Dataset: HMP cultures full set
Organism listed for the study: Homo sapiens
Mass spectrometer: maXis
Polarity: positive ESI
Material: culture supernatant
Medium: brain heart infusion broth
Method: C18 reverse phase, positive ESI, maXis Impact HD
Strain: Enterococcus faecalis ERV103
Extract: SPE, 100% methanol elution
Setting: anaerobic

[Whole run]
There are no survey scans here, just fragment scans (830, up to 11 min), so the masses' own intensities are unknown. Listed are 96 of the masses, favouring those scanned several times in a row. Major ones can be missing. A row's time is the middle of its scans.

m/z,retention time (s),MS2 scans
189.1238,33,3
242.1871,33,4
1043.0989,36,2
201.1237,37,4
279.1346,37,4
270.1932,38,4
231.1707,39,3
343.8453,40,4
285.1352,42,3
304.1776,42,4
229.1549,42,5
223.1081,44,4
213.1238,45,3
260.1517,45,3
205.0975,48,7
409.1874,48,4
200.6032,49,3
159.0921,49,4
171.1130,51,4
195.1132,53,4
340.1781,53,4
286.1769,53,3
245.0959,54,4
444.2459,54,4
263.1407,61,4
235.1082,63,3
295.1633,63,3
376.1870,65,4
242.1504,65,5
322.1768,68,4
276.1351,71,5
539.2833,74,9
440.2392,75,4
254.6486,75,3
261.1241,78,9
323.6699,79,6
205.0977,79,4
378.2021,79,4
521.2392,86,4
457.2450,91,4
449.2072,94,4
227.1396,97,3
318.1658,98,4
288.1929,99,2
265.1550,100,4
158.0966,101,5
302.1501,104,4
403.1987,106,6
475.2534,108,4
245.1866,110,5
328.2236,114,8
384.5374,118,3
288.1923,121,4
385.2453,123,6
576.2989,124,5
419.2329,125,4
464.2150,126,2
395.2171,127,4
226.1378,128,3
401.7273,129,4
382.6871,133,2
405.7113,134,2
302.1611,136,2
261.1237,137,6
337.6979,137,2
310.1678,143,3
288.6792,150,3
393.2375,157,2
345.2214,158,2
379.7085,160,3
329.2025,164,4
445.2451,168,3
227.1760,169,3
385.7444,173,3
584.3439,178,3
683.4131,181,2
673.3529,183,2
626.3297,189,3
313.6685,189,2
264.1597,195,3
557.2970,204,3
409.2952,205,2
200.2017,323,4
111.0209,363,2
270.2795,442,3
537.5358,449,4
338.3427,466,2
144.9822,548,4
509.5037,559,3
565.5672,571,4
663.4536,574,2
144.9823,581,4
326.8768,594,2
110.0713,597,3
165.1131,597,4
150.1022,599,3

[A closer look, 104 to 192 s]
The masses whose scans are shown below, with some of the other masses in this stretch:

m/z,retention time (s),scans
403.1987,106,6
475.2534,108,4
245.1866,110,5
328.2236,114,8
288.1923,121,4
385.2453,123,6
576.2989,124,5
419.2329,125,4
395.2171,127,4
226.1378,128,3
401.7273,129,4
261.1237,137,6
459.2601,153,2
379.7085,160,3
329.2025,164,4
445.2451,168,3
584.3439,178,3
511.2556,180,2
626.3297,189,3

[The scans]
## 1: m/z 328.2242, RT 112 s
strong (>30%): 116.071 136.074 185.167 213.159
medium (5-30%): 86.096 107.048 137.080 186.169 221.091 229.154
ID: Ion C16H30N3O4+, likely [M+H]+ of C16H29N3O4; structure open. Estimated probability 0.92. Likely class: Carboxylic acids and derivatives.
Peaks:
86.096 = C5H12N+
107.048 = C7H7O+
116.071 = C5H10NO2+
136.074 = C8H10NO+
213.159 = C11H21N2O2+
229.154 = C11H21N2O3+ (C5H9NO lost)
Ranked candidates for C16H29N3O4 [M+H]+:
0.29 Val-Leu-Pro, CC(C)CC(NC(=O)C(N)C(C)C)C(=O)N1CCCC1C(=O)O
0.14 Val-Ile-Pro, CCC(C)C(NC(=O)C(N)C(C)C)C(=O)N1CCCC1C(=O)O
0.06 Ile-Val-Pro, CCC(C)C(N)C(=O)NC(C(=O)N1CCCC1C(=O)O)C(C)C
0.05 Leu-Val-Pro, CC(C)CC(N)C(=O)NC(C(=O)N1CCCC1C(=O)O)C(C)C
0.46 none of these

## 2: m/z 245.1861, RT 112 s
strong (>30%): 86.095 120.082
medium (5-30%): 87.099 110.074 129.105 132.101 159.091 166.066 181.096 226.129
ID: Ion C12H25N2O3+, likely [M+H]+ of C12H24N2O3; structure open.

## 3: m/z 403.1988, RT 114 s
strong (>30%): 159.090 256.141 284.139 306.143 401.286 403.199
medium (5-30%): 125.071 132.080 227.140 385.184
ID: Ion formula C20H27N4O5+; adduct and structure open. Estimated probability 1.00. Likely class: Carboxylic acids and derivatives.
Peaks:
125.071 = C6H9N2O+
132.080 = C9H10N+
159.090 = C10H11N2+
227.140 = C11H19N2O3+
256.141 = C12H20N2O4+•
284.139 = C16H18N3O2+
306.143 = C15H20N3O4+ (C5H7NO lost)
385.184 = C20H25N4O4+ (H2O lost)
403.199 = C20H27N4O5+ precursor

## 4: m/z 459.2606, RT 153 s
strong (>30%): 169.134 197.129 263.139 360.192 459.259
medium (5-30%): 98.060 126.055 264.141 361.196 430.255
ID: Ion C24H35N4O5+, likely [M+H]+ of C24H34N4O5; structure open. Estimated probability 0.97. Likely class: Polypeptides.
Peaks:
98.060 = C5H8NO+
126.055 = C6H8NO2+
169.134 = C9H17N2O+
197.129 = C10H17N2O2+
263.139 = C14H19N2O3+
360.192 = C19H26N3O4+ (C5H9NO lost)
430.255 = C23H34N4O4+•
459.259 = C24H35N4O5+ precursor
Ranked candidates for C24H34N4O5 [M+H]+:
0.23 CC(C)C(N)C(=O)N1CCCC1C(=O)N1CCCC1C(=O)NC(Cc1ccccc1)C(=O)O (in silico)
0.77 none of these

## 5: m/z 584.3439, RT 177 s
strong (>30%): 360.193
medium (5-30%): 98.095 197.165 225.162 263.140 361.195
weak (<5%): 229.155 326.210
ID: Ion C31H46N5O6+, likely [M+H]+ of C31H45N5O6; structure open. Estimated probability 0.94. Likely class: Polypeptides.
Peaks:
98.095 = C6H12N+
197.165 = C11H21N2O+
225.162 = C17H21+
263.140 = C14H19N2O3+
326.210 = C21H28NO2+

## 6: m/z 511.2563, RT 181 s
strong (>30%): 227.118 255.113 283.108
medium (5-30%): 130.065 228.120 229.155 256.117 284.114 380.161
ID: Ion C27H35N4O6+, likely [M+H]+ of C27H34N4O6; structure open. Estimated probability 0.95.
Peaks:
130.065 = C9H8N+
227.118 = C14H15N2O+
229.155 = C11H21N2O3+
255.113 = C15H15N2O2+
283.108 = C16H15N2O3+

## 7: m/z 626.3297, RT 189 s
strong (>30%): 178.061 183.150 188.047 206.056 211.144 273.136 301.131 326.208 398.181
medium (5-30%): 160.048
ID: Ion C31H44N7O7+, likely [M+H]+ of C31H43N7O7; structure open. Estimated probability 0.96. Likely class: Carboxylic acids and derivatives.
Peaks:
178.061 = C8H8N3O2+
188.047 = C11H8O3+•
206.056 = C9H8N3O3+
211.144 = C11H19N2O2+
273.136 = C19H17N2+
398.181 = C20H24N5O4+

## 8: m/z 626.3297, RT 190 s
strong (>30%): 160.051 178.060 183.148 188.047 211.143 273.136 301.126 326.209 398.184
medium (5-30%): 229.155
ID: Ion C31H44N7O7+, likely [M+H]+ of C31H43N7O7; structure open. Estimated probability 0.94. Likely class: Carboxylic acids and derivatives.
Peaks:
160.051 = C8H6N3O+
178.060 = C8H8N3O2+
183.148 = C10H19N2O+
188.047 = C11H8O3+•
211.143 = C11H19N2O2+
229.155 = C11H21N2O3+
398.184 = C20H24N5O4+

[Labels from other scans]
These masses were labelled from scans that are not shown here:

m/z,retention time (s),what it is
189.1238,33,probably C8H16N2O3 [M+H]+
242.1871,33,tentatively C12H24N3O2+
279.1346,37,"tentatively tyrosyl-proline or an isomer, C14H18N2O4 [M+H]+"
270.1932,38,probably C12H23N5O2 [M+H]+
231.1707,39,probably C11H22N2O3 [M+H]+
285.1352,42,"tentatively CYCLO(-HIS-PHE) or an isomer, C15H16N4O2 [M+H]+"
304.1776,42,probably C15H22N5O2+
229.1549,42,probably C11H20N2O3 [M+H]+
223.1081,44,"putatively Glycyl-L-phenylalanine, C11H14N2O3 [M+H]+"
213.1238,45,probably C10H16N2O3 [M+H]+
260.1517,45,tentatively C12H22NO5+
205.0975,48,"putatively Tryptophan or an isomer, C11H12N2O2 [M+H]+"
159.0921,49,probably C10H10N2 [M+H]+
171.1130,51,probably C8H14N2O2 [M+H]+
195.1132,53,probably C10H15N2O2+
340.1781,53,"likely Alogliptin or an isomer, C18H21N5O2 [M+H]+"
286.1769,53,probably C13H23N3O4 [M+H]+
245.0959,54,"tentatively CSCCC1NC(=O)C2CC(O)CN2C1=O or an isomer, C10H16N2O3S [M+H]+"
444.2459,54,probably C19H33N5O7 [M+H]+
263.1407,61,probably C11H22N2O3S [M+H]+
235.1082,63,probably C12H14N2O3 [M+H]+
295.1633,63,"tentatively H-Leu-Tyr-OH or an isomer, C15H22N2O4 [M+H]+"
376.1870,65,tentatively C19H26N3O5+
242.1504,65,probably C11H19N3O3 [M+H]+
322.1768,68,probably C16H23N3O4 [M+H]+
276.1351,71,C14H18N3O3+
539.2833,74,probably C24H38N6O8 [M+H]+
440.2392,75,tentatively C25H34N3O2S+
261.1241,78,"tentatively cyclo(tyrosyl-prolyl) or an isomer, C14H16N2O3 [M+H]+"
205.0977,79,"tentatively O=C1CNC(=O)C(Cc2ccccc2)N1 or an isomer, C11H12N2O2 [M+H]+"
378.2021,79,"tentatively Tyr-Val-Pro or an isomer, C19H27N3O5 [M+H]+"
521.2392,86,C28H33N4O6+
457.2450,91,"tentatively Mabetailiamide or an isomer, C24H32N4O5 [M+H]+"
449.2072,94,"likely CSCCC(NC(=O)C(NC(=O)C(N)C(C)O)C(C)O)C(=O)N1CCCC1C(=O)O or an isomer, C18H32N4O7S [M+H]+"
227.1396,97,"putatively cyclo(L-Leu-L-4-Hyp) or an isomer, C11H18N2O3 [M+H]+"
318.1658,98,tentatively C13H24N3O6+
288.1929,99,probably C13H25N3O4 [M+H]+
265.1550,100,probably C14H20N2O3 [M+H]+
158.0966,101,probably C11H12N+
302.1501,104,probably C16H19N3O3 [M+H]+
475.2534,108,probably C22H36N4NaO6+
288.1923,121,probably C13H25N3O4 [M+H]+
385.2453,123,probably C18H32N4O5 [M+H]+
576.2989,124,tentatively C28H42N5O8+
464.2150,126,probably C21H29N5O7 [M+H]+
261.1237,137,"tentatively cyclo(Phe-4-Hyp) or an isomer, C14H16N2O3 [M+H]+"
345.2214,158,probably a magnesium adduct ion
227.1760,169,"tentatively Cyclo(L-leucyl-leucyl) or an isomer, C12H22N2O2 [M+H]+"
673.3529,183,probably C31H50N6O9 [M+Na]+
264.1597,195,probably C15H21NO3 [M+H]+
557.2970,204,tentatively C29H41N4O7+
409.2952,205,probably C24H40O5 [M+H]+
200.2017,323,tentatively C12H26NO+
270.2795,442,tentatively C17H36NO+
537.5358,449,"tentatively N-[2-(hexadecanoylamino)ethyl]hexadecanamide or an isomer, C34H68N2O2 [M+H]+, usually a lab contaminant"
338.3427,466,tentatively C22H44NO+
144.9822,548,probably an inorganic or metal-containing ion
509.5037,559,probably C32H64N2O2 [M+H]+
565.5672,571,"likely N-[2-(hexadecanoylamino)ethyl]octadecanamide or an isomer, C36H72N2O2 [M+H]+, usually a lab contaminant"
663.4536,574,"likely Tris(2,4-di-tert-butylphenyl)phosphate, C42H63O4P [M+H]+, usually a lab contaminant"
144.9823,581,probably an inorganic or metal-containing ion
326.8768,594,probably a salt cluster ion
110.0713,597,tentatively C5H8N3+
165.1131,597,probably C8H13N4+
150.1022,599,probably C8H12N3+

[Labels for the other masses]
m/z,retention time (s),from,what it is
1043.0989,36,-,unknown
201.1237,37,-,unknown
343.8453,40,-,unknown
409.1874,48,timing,probably [2M+H]+ of the molecule that gives 205.0975 (putatively Tryptophan or an isomer)
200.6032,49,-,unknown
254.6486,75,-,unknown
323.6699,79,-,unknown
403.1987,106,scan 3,C20H27N4O5+
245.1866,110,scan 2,probably C12H24N2O3 [M+H]+
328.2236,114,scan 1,probably C16H29N3O4 [M+H]+
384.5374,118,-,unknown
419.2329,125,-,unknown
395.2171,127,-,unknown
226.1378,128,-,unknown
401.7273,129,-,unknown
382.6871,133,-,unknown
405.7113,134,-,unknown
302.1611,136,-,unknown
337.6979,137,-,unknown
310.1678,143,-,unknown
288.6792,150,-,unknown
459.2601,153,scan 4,probably C24H34N4O5 [M+H]+
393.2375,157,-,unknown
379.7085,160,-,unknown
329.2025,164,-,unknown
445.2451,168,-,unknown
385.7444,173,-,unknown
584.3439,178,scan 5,probably C31H45N5O6 [M+H]+
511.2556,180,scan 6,probably C27H34N4O6 [M+H]+
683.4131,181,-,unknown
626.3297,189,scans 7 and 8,probably C31H43N7O7 [M+H]+
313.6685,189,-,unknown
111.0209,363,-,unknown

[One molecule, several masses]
- At 48 s, 2 masses probably come from one molecule, putatively Tryptophan or an isomer (C11H12N2O2): 205.0975 [M+H]+ and 409.1874 [2M+H]+.